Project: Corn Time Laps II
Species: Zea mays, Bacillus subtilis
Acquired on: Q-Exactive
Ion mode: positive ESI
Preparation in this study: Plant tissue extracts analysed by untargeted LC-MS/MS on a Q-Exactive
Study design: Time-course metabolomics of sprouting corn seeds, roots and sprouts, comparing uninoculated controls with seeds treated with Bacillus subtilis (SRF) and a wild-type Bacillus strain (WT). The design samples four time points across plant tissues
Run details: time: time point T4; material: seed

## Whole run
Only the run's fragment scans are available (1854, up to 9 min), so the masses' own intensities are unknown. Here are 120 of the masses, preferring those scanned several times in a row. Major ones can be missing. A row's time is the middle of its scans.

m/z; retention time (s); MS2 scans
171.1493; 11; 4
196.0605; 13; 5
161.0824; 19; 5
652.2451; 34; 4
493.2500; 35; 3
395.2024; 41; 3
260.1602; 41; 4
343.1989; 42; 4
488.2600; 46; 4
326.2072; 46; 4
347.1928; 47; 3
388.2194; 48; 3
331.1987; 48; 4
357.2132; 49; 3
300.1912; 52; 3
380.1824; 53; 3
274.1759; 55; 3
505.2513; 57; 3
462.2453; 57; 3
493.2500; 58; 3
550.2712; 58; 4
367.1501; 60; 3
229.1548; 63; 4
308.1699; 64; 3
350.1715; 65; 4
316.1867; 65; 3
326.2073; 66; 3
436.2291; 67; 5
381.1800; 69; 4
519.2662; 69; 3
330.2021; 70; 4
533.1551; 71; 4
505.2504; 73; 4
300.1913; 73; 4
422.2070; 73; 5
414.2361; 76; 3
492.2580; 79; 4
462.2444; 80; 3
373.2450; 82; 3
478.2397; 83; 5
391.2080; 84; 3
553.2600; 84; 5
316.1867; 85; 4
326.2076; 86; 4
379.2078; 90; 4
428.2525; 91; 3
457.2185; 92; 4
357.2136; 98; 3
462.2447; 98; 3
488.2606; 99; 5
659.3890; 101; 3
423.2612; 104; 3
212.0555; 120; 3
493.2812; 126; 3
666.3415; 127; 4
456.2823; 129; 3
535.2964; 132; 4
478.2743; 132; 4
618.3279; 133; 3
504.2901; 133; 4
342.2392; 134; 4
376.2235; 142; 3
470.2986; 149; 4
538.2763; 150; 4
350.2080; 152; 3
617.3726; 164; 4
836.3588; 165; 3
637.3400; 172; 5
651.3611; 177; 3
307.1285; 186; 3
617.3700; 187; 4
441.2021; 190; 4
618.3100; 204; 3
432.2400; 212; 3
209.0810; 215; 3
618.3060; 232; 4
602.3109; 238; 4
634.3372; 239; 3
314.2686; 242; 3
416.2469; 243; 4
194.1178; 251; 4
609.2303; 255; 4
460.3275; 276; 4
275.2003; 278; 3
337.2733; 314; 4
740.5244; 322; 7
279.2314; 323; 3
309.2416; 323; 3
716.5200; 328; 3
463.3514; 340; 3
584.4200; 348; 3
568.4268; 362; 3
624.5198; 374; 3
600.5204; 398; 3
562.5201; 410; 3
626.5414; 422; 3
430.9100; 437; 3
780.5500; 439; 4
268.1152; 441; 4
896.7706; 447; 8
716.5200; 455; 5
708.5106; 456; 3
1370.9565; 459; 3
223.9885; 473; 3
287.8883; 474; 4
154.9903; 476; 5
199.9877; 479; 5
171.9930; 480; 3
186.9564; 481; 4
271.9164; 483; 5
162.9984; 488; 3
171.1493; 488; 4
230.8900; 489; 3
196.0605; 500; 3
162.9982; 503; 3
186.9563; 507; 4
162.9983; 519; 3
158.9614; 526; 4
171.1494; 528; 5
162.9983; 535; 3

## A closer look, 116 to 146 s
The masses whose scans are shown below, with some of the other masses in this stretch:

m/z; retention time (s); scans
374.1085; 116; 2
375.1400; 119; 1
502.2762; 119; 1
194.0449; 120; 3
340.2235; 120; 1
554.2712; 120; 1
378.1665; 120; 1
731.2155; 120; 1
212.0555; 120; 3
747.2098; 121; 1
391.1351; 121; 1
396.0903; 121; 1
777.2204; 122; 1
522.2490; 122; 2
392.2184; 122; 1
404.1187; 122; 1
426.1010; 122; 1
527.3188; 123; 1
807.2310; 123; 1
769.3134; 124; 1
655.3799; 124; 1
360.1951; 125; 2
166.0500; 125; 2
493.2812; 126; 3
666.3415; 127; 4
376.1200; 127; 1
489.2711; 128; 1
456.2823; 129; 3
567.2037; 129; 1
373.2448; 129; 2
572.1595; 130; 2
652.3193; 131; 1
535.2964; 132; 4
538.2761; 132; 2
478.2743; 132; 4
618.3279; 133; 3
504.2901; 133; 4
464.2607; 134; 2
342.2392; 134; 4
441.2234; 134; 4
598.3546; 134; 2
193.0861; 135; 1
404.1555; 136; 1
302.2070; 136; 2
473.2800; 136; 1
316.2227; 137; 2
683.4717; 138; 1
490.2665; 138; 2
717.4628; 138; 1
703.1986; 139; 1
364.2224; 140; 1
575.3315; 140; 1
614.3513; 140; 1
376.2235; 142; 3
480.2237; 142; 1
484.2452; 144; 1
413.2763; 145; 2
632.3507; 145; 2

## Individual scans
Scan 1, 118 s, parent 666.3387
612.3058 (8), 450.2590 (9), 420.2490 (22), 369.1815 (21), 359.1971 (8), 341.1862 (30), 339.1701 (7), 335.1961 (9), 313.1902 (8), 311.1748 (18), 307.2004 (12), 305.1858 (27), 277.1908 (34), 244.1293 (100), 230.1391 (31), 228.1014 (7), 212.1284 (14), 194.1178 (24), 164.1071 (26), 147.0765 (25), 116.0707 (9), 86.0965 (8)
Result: Fragments with one fitting formula: 164.1071 C10H14NO+, 147.0765 C5H11N2O3+, 116.0707 C5H10NO2+, 86.0965 C5H12N+. Formula: undetermined. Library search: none.

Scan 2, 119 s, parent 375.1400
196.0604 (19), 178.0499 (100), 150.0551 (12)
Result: [M+NH4]+ of C15H19NO9; a weak lead is HMBOA + O-Hex, COc1ccc2c(c1)OC(OC1OC(CO)C(O)C(O)C1O)C(=O)N2 or something close to it.
Peaks:
m/z 196.0604 C9H10NO4+ (C6H13NO5 lost)
m/z 178.0499 C9H8NO3+ (C6H15NO6 lost)
m/z 150.0551 C8H8NO2+

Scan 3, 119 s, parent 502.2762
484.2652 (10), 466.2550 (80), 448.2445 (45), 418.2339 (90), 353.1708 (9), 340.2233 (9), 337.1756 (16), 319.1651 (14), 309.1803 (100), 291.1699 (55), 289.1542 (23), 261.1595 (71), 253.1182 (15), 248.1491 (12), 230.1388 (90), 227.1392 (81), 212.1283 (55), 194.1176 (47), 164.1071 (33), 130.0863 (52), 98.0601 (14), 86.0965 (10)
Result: Best ion formula, uncertain: C23H40N3O9+.
Peaks:
m/z 484.2652 C23H38N3O8+ (H2O lost)
m/z 466.2550 C23H36N3O7+ (2 H2O lost)
m/z 448.2445 C23H34N3O6+ (3 H2O lost)
m/z 418.2339 C22H32N3O5+
m/z 353.1708 C17H25N2O6+ (C6H15NO3 lost)
m/z 340.2233 C17H30N3O4+ (C6H10O5 lost)
m/z 337.1756 C17H25N2O5+ (C6H15NO4 lost)
m/z 309.1803 C16H25N2O4+ (C7H15NO5 lost)
m/z 291.1699 C16H23N2O3+
m/z 261.1595 C15H21N2O2+
m/z 253.1182 C12H17N2O4+
m/z 248.1491 C11H22NO5+
m/z 230.1388 C11H20NO4+
m/z 227.1392 C11H19N2O3+
m/z 212.1283 C11H18NO3+
m/z 194.1176 C11H16NO2+
m/z 164.1071 C10H14NO+
m/z 130.0863 C6H12NO2+
m/z 98.0601 C5H8NO+
m/z 86.0965 C5H12N+

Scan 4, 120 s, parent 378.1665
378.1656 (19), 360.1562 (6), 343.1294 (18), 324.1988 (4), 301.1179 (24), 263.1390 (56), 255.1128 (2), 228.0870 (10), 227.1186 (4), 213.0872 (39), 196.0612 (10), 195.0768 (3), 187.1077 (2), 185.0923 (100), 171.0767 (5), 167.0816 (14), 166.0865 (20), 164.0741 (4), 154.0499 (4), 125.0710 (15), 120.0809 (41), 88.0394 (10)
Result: [M+H]+ of C18H23N3O6; a weak lead is Asp-Pro-Phe, NC(CC(=O)O)C(=O)N1CCCC1C(=O)NC(Cc1ccccc1)C(=O)O or something close to it. Likely class: Polypeptides.
Peaks:
m/z 378.1656 C18H24N3O6+ (precursor)
m/z 360.1562 C18H22N3O5+ (H2O lost)
m/z 343.1294 C18H19N2O5+ (H2O + NH3 lost)
m/z 301.1179 C16H17N2O4+ (C2H7NO2 lost)
m/z 263.1390 C14H19N2O3+ (C4H5NO3 lost)
m/z 228.0870 C10H14NO5+ (C8H10N2O lost)
m/z 227.1186 C14H15N2O+ (C4H9NO5 lost)
m/z 213.0872 C9H13N2O4+ (C9H11NO2 lost)
m/z 196.0612 C9H10NO4+ (C9H14N2O2 lost)
m/z 185.0923 C8H13N2O3+ (C10H11NO3 lost)
m/z 171.0767 C7H11N2O3+
m/z 167.0816 C8H11N2O2+
m/z 166.0865 C9H12NO2+
m/z 154.0499 C7H8NO3+
m/z 125.0710 C6H9N2O+
m/z 120.0809 C8H10N+
m/z 88.0394 C3H6NO2+

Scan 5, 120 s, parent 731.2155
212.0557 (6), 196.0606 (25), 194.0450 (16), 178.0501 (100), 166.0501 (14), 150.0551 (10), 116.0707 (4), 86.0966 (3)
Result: Ranked ion formulas (unconfirmed): C30H39N2O19+ 0.13. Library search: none.

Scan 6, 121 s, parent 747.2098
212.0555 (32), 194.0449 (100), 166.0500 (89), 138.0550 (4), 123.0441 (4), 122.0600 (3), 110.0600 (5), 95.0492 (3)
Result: Best ion formula, uncertain: C30H39N2O20+. Likely class: Organooxygen compounds.
Peaks:
m/z 212.0555 C9H10NO5+
m/z 194.0449 C9H8NO4+
m/z 166.0500 C8H8NO3+
m/z 138.0550 C7H8NO2+
m/z 110.0600 C6H8NO+

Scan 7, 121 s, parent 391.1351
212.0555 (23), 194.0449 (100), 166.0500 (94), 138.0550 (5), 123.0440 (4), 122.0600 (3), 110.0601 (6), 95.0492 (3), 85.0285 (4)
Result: [M+NH4]+ of C15H19NO10; probably DIMBOA + O-Hex, COc1ccc2c(c1)OC(OC1OC(CO)C(O)C(O)C1O)C(=O)N2O or a near isomer. Likely class: Organooxygen compounds.
Peaks:
m/z 212.0555 C9H10NO5+ (C6H13NO5 lost)
m/z 194.0449 C9H8NO4+ (C6H15NO6 lost)
m/z 166.0500 C8H8NO3+
m/z 138.0550 C7H8NO2+
m/z 123.0440 C7H7O2+
m/z 110.0601 C6H8NO+

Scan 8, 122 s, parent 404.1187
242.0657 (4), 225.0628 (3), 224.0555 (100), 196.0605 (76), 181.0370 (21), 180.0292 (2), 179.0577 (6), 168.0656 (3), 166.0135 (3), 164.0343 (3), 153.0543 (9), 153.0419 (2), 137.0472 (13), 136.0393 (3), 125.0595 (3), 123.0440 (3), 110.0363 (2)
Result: [M+H]+ of C16H21NO11; a weak lead is COc1ccc2c(c1OC)OC(OC1OC(CO)C(O)C(O)C1O)C(=O)N2O or something close to it. Likely class: Organooxygen compounds.
Peaks:
m/z 224.0555 C10H10NO5+ (C6H12O6 lost)
m/z 196.0605 C9H10NO4+
m/z 181.0370 C8H7NO4+•
m/z 153.0543 C8H9O3+
m/z 137.0472 C7H7NO2+•

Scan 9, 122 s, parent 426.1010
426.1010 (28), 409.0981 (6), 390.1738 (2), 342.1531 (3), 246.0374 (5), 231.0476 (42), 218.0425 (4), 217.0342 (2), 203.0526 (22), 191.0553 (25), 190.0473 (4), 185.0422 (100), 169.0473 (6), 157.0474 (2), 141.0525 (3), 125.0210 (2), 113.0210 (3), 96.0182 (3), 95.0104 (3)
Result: Elutes with scan 8, and together they fit one molecule, C16H21NO11, as [M+H]+ there and [M+Na]+ here. The ion is then C16H21NNaO11+.
Peaks:
m/z 426.1010 C16H21NNaO11+ (precursor)
m/z 246.0374 C10H9NNaO5+ (C6H12O6 lost)
m/z 231.0476 C7H12NaO7+ (C9H9NO4 lost)
m/z 203.0526 C6H12NaO6+
m/z 191.0553 C7H11O6+
m/z 185.0422 C6H10NaO5+
m/z 169.0473 C6H10NaO4+
Ranked candidates for C16H21NO11 [M+Na]+:
COc1ccc2c(c1OC)OC(OC1OC(CO)C(O)C(O)C1O)C(=O)N2O 46%
COc1ccc2c(c1)OC(O)(C1(O)C(O)OC(CO)C(O)C1O)C(=O)N2OC 5%
COc1cc2c(cc1OC)N(O)C(=O)C(OC1OC(CO)C(O)C(O)C1O)O2 (in silico) 4%
COc1c(CO)ccc2c1OC(OC1OC(CO)C(O)C(O)C1O)C(=O)N2O 4%
not listed 41%

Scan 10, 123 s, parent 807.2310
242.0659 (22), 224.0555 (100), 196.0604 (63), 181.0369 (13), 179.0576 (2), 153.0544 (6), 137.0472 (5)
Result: Appears at about the same time as scan 8, and the two masses fit one molecule, C16H21NO11, as [M+H]+ there and [2M+H]+ here. The ion is then C32H43N2O22+.
Peaks:
m/z 242.0659 C10H12NO6+
m/z 224.0555 C10H10NO5+
m/z 196.0604 C9H10NO4+
m/z 181.0369 C8H7NO4+•
m/z 153.0544 C8H9O3+

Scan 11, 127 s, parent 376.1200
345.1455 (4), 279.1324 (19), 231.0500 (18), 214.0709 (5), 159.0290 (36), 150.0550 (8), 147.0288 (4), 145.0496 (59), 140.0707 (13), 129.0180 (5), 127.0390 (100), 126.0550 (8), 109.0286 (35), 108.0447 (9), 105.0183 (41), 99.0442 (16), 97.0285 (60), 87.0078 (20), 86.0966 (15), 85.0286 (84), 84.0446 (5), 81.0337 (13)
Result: Fragments with one fitting formula: 140.0707 C7H10NO2+, 109.0286 C6H5O2+, 108.0447 C6H6NO+, 105.0183 C3H5O4+, 99.0442 C5H7O2+, 97.0285 C5H5O2+, 87.0078 C3H3O3+, 86.0966 C5H12N+, 85.0286 C4H5O2+, 84.0446 C4H6NO+, 81.0337 C5H5O+. Formula: undetermined. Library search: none.

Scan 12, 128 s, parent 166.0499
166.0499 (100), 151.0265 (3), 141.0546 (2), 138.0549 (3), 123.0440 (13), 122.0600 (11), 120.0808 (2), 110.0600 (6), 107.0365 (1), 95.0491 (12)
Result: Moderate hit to Coixol, c12ccc(OC)cc1oc(=O)[nH]2; C8H7NO3 as [M+H]+. The formula is firmer than the structure. (Organoheterocyclic compounds > Benzoxazoles).
Peaks:
m/z 166.0499 C8H8NO3+ (precursor)
m/z 151.0265 C7H5NO3+•
m/z 138.0549 C7H8NO2+ (CO lost)
m/z 123.0440 C7H7O2+ (HNCO lost)
m/z 122.0600 C7H8NO+ (CO2 lost)
m/z 110.0600 C6H8NO+ (C2O2 lost)
m/z 95.0491 C6H7O+ (C2HNO2 lost)

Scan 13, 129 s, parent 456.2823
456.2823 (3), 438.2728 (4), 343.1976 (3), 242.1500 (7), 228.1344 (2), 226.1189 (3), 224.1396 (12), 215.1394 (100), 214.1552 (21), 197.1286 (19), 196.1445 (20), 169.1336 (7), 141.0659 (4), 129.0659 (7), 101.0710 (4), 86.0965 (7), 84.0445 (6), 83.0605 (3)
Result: Likely formula C21H37N5O6 ([M+H]+, ion C21H38N5O6+).
Peaks:
m/z 456.2823 C21H38N5O6+ (precursor)
m/z 242.1500 C11H20N3O3+
m/z 224.1396 C11H18N3O2+
m/z 215.1394 C10H19N2O3+
m/z 214.1552 C10H20N3O2+
m/z 197.1286 C10H17N2O2+
m/z 196.1445 C10H18N3O+
m/z 169.1336 C9H17N2O+
m/z 141.0659 C6H9N2O2+
m/z 129.0659 C5H9N2O2+
m/z 86.0965 C5H12N+
m/z 84.0445 C4H6NO+
Ranked candidates for C21H37N5O6 [M+H]+:
CC(C)CC(NC(=O)C(N)CCC(N)=O)C(=O)N1CCCC1C(=O)NC(C(=O)O)C(C)C (in silico) 5%
Gln-Leu-Val-Pro, CC(C)CC(NC(=O)C(N)CCC(N)=O)C(=O)NC(C(=O)N1CCCC1C(=O)O)C(C)C 4%
CCC(C)C(NC(=O)C(N)CCC(N)=O)C(=O)N1CCCC1C(=O)NC(C(=O)O)C(C)C (in silico) 3%
not listed 88%

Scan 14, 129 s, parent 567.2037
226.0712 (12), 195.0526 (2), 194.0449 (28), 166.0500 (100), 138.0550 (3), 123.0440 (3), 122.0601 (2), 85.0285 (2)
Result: Likely formula C22H31NO15 ([M+NH4]+, ion C22H35N2O15+). Likely class: Benzoxazines.
Peaks:
m/z 226.0712 C10H12NO5+
m/z 194.0449 C9H8NO4+
m/z 166.0500 C8H8NO3+
Ranked candidates for C22H31NO15 [M+NH4]+:
COc1ccc2c(c1)OC(OC1OC(CO)C(O)C(OC3OC(CO)C(O)C(O)C3O)C1O)C(=O)N2OC (in silico) 7%
COc1ccc2c(c1)OC(OC1OC(COC3OC(CO)C(O)C(O)C3O)C(O)C(O)C1O)C(=O)N2OC (in silico) 5%
COc1ccc2c(c1)OC(OC1OC(CO)C(OC3OC(CO)C(O)C(O)C3O)C(O)C1O)C(=O)N2OC (in silico) 4%
not listed 84%

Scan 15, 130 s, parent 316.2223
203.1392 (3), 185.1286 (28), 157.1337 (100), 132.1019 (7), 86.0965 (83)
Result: Likely formula C15H29N3O4 ([M+H]+, ion C15H30N3O4+).
Peaks:
m/z 185.1286 C9H17N2O2+ (C6H13NO2 lost)
m/z 157.1337 C8H17N2O+ (C7H13NO3 lost)
m/z 132.1019 C6H14NO2+ (C9H16N2O2 lost)
m/z 86.0965 C5H12N+
Ranked candidates for C15H29N3O4 [M+H]+:
Ala-Ile-Ile, CCC(C)C(NC(=O)C(NC(=O)C(C)N)C(C)CC)C(=O)O 8%
Ala-Ile-Leu, CCC(C)C(NC(=O)C(C)N)C(=O)NC(CC(C)C)C(=O)O 6%
Ala-Leu-Ile, CCC(C)C(NC(=O)C(CC(C)C)NC(=O)C(C)N)C(=O)O 5%
Ala-Leu-Leu, CC(C)CC(NC(=O)C(CC(C)C)NC(=O)C(C)N)C(=O)O 3%
not listed 78%

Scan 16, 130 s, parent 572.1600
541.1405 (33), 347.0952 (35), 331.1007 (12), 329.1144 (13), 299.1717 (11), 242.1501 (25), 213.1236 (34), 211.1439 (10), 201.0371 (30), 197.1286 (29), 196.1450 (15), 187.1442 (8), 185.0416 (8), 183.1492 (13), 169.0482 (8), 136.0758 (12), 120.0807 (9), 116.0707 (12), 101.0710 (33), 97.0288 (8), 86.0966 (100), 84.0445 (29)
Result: Appears at about the same time as scan 14, and together they fit one molecule, C22H31NO15, as [M+NH4]+ there and [M+Na]+ here. So this ion is probably C22H31NNaO15+.
Peaks:
m/z 541.1405 C21H28NNaO14+•
m/z 347.0952 C12H20NaO10+
m/z 331.1007 C12H20NaO9+
m/z 299.1717 C12H27O8+
m/z 201.0371 C6H10NaO6+
m/z 185.0416 C6H10NaO5+
m/z 169.0482 C6H10NaO4+
m/z 136.0758 C8H10NO+
m/z 120.0807 C8H10N+
m/z 116.0707 C5H10NO2+
m/z 97.0288 C5H5O2+
m/z 86.0966 C5H12N+
m/z 84.0445 C4H6NO+

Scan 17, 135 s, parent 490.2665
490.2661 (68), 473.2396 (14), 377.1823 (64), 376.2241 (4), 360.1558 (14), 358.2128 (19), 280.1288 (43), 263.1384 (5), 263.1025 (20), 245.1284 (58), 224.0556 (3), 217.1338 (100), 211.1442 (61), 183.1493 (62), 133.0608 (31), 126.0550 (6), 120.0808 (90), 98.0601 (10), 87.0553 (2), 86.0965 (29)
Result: Likely formula C24H35N5O6 ([M+H]+, ion C24H36N5O6+).
Peaks:
m/z 490.2661 C24H36N5O6+ (precursor)
m/z 473.2396 C24H33N4O6+ (NH3 lost)
m/z 377.1823 C18H25N4O5+ (C6H11NO lost)
m/z 360.1558 C18H22N3O5+ (C6H14N2O lost)
m/z 358.2128 C20H28N3O3+ (C4H8N2O3 lost)
m/z 280.1288 C13H18N3O4+
m/z 263.1384 C14H19N2O3+
m/z 263.1025 C13H15N2O4+
m/z 245.1284 C14H17N2O2+
m/z 217.1338 C13H17N2O+
m/z 211.1442 C11H19N2O2+
m/z 183.1493 C10H19N2O+
m/z 133.0608 C4H9N2O3+
m/z 126.0550 C6H8NO2+
m/z 120.0808 C8H10N+
m/z 98.0601 C5H8NO+
m/z 86.0965 C5H12N+
Ranked candidates for C24H35N5O6 [M+H]+:
CC(C)CC(N)C(=O)N1CCCC1C(=O)NC(Cc1ccccc1)C(=O)NC(CC(N)=O)C(=O)O (in silico) 15%
CCC(C)C(N)C(=O)N1CCCC1C(=O)NC(Cc1ccccc1)C(=O)NC(CC(N)=O)C(=O)O (in silico) 6%
not listed 79%

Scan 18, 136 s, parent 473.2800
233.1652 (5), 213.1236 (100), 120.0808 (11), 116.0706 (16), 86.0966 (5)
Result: Ranked ion formulas (unconfirmed): C30H37N2O3+ 0.54. If right, neutral C30H36N2O3, [M+H]+. Under C30H37N2O3+: fragments: 233.1652 C14H21N2O+, 213.1236 C10H17N2O3+, 120.0808 C8H10N+, 116.0706 C5H10NO2+, 86.0966 C5H12N+. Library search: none.

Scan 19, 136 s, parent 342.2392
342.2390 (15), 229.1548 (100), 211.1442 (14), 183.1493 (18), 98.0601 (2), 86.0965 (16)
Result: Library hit: diprotin A; C17H31N3O4; [M+H]+; CCC(C)C(N)C(=O)N1CCCC1C(=O)NC(C(=O)O)C(C)CC. Regioisomers cannot be ruled out by MS2. (Organic acids and derivatives / Carboxylic acids and derivatives).
Peaks:
m/z 342.2390 C17H32N3O4+ (precursor)
m/z 229.1548 C11H21N2O3+ (C6H11NO lost)
m/z 211.1442 C11H19N2O2+ (C6H13NO2 lost)
m/z 183.1493 C10H19N2O+ (C7H13NO3 lost)
m/z 98.0601 C5H8NO+
m/z 86.0965 C5H12N+

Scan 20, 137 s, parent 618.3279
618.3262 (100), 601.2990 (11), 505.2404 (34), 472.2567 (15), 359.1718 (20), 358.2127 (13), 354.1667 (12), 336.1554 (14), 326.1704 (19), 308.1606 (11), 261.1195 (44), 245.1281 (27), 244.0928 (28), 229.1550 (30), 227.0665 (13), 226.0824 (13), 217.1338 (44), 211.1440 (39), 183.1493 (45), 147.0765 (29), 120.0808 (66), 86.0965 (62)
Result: Likely formula C29H43N7O8 ([M+H]+, ion C29H44N7O8+). Likely class: Polypeptides.
Peaks:
m/z 618.3262 C29H44N7O8+ (precursor)
m/z 601.2990 C29H41N6O8+ (NH3 lost)
m/z 505.2404 C23H33N6O7+ (C6H11NO lost)
m/z 472.2567 C24H34N5O5+ (C5H10N2O3 lost)
m/z 358.2127 C20H28N3O3+
m/z 326.1704 C15H24N3O5+
m/z 261.1195 C9H17N4O5+
m/z 245.1281 C14H17N2O2+
m/z 244.0928 C9H14N3O5+
m/z 229.1550 C11H21N2O3+
m/z 226.0824 C9H12N3O4+
m/z 217.1338 C13H17N2O+
m/z 211.1440 C11H19N2O2+
m/z 183.1493 C10H19N2O+
m/z 147.0765 C5H11N2O3+
m/z 120.0808 C8H10N+
m/z 86.0965 C5H12N+

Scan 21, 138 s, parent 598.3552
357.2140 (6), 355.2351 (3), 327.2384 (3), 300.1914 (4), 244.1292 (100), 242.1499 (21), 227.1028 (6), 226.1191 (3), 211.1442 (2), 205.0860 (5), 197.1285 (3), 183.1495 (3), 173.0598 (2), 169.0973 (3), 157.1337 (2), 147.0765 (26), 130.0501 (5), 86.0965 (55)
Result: Likely formula C27H47N7O8 ([M+H]+, ion C27H48N7O8+). Likely class: Polypeptides.
Peaks:
m/z 357.2140 C16H29N4O5+
m/z 244.1292 C10H18N3O4+
m/z 242.1499 C11H20N3O3+
m/z 227.1028 C10H15N2O4+
m/z 205.0860 C12H13O3+
m/z 147.0765 C5H11N2O3+
m/z 130.0501 C5H8NO3+
m/z 86.0965 C5H12N+

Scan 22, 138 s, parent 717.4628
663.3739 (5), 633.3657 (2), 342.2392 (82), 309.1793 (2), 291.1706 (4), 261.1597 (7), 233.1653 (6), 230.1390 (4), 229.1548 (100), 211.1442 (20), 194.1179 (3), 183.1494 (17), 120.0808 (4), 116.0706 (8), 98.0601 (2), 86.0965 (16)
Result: Fragments with one fitting formula: 116.0706 C5H10NO2+, 86.0965 C5H12N+. Formula: undetermined. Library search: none.

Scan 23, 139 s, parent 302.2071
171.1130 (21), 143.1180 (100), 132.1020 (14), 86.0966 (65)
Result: Likely formula C14H27N3O4 ([M+H]+, ion C14H28N3O4+).
Peaks:
m/z 171.1130 C8H15N2O2+ (C6H13NO2 lost)
m/z 143.1180 C7H15N2O+ (C7H13NO3 lost)
m/z 132.1020 C6H14NO2+ (C8H14N2O2 lost)
m/z 86.0966 C5H12N+
Ranked candidates for C14H27N3O4 [M+H]+:
Gly-Ile-Ile, CCC(C)C(NC(=O)C(NC(=O)CN)C(C)CC)C(=O)O 17%
Gly-Leu-Ile, CCC(C)C(NC(=O)C(CC(C)C)NC(=O)CN)C(=O)O 5%
Gly-Ile-Leu, CCC(C)C(NC(=O)CN)C(=O)NC(CC(C)C)C(=O)O 4%
not listed 74%

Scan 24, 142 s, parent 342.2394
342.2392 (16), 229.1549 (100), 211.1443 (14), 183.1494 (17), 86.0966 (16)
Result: [M+H]+, C17H31N3O4, C(NC(=O)C1CCCN1C(=O)C(N)C(C)CC)(C(=O)O)C(C)CC, diprotin A [level 2] No standard was run, so an isomer is possible. Compound class: Organic acids and derivatives / Carboxylic acids and derivatives.
Peaks:
m/z 342.2392 C17H32N3O4+ (precursor)
m/z 229.1549 C11H21N2O3+ (C6H11NO lost)
m/z 211.1443 C11H19N2O2+ (C6H13NO2 lost)
m/z 183.1494 C10H19N2O+ (C7H13NO3 lost)
m/z 86.0966 C5H12N+

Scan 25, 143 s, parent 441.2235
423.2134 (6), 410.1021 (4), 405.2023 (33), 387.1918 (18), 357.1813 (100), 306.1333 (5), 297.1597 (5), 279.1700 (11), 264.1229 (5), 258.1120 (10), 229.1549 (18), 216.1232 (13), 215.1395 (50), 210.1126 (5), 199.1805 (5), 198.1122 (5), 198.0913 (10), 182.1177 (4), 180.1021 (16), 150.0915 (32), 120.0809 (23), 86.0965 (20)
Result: Likely formula C21H32N2O8 ([M+H]+, ion C21H33N2O8+). Likely class: Carboxylic acids and derivatives.
Peaks:
m/z 423.2134 C21H31N2O7+ (H2O lost)
m/z 405.2023 C21H29N2O6+ (2 H2O lost)
m/z 387.1918 C21H27N2O5+ (3 H2O lost)
m/z 357.1813 C20H25N2O4+
m/z 306.1333 C16H20NO5+ (C5H13NO3 lost)
m/z 297.1597 C18H21N2O2+
m/z 279.1700 C15H23N2O3+ (C6H10O5 lost)
m/z 264.1229 C14H18NO4+ (C7H15NO4 lost)
m/z 229.1549 C11H21N2O3+
m/z 216.1232 C10H18NO4+
m/z 215.1395 C10H19N2O3+
m/z 210.1126 C11H16NO3+
m/z 199.1805 C11H23N2O+
m/z 198.1122 C10H16NO3+
m/z 198.0913 C13H12NO+
m/z 180.1021 C10H14NO2+
m/z 150.0915 C9H12NO+
m/z 120.0809 C8H10N+
m/z 86.0965 C5H12N+
Ranked candidates for C21H32N2O8 [M+H]+:
COC(=O)C(Cc1ccccc1)NC(=O)C(NCC(=O)C(O)C(O)C(O)CO)C(C)C (in silico) 12%
not listed 88%

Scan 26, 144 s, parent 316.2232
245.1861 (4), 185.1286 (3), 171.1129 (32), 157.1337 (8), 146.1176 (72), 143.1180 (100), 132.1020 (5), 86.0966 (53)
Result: Likely formula C15H29N3O4 ([M+H]+, ion C15H30N3O4+).
Peaks:
m/z 171.1129 C8H15N2O2+ (C7H15NO2 lost)
m/z 157.1337 C8H17N2O+ (C7H13NO3 lost)
m/z 146.1176 C7H16NO2+ (C8H14N2O2 lost)
m/z 143.1180 C7H15N2O+ (C8H15NO3 lost)
m/z 132.1020 C6H14NO2+ (C9H16N2O2 lost)
m/z 86.0966 C5H12N+

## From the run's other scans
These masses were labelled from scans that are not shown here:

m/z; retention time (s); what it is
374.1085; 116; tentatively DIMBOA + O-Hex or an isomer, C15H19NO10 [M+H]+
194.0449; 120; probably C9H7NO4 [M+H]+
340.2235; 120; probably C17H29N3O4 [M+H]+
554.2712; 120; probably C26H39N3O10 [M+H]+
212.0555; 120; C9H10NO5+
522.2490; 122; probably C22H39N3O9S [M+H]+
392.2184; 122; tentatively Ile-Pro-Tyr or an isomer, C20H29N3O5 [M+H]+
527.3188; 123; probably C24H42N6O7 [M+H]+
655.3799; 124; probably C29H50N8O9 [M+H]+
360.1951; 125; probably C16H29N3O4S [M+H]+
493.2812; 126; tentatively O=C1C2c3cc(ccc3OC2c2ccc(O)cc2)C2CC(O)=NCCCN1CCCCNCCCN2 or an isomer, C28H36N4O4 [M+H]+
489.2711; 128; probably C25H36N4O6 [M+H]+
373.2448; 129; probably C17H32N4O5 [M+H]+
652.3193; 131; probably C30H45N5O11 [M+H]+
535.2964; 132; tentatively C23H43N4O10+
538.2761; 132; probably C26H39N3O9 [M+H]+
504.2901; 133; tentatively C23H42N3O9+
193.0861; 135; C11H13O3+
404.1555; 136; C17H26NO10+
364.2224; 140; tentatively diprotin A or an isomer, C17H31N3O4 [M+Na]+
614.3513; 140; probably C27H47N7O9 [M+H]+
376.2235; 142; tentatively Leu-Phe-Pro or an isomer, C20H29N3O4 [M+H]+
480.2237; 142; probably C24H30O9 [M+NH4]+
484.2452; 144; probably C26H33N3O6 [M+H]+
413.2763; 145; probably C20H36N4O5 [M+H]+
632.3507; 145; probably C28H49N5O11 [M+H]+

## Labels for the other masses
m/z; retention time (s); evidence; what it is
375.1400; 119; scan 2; tentatively HMBOA + O-Hex or an isomer, C15H19NO9 [M+NH4]+
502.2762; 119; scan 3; tentatively C23H40N3O9+
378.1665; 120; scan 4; tentatively Asp-Pro-Phe or an isomer, C18H23N3O6 [M+H]+
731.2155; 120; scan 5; unassigned
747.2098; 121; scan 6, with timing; probably [2M+H]+ of the molecule that gives 391.1351 (likely DIMBOA + O-Hex or an isomer)
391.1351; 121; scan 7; likely DIMBOA + O-Hex or an isomer, C15H19NO10 [M+NH4]+
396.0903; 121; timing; probably [M+Na]+ of the molecule that gives 391.1351 (likely DIMBOA + O-Hex or an isomer)
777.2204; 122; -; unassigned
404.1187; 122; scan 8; tentatively COc1ccc2c(c1OC)OC(OC1OC(CO)C(O)C(O)C1O)C(=O)N2O or an isomer, C16H21NO11 [M+H]+
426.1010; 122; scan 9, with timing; probably [M+Na]+ of the molecule that gives 404.1187 (C16H21NO11)
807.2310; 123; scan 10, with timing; probably [2M+H]+ of the molecule that gives 404.1187 (C16H21NO11)
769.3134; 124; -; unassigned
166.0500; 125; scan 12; tentatively Coixol or an isomer, C8H7NO3 [M+H]+
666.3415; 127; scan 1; unassigned
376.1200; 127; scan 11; unassigned
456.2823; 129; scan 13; probably C21H37N5O6 [M+H]+
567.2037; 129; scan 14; probably C22H31NO15 [M+NH4]+
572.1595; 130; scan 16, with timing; probably [M+Na]+ of the molecule that gives 567.2037 (C22H31NO15)
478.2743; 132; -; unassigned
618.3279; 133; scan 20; probably C29H43N7O8 [M+H]+
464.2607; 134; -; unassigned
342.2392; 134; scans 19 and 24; putatively diprotin A or an isomer, C17H31N3O4 [M+H]+
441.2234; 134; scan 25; probably C21H32N2O8 [M+H]+
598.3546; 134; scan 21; probably C27H47N7O8 [M+H]+
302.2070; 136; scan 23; probably C14H27N3O4 [M+H]+
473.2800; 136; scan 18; unassigned
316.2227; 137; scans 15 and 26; probably C15H29N3O4 [M+H]+
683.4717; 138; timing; probably [2M+H]+ of the molecule that gives 342.2392 (putatively diprotin A or an isomer)
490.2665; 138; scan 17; probably C24H35N5O6 [M+H]+
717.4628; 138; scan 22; unassigned
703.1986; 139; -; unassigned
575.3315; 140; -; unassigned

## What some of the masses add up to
- At 121 s, 3 masses probably come from one molecule, likely DIMBOA + O-Hex or an isomer (C15H19NO10): 391.1351 [M+NH4]+, 396.0903 [M+Na]+ and 747.2098 [2M+H]+.
- At 122 s, 3 masses probably come from one molecule, tentatively COc1ccc2c(c1OC)OC(OC1OC(CO)C(O)C(O)C1O)C(=O)N2O or an isomer (C16H21NO11): 404.1187 [M+H]+, 426.1010 [M+Na]+ and 807.2310 [2M+H]+.
- At 129 s, 2 masses probably come from one molecule, C22H31NO15: 567.2037 [M+NH4]+ and 572.1595 [M+Na]+.
- At 134 s, 2 masses probably come from one molecule, putatively diprotin A or an isomer (C17H31N3O4): 342.2392 [M+H]+ and 683.4717 [2M+H]+.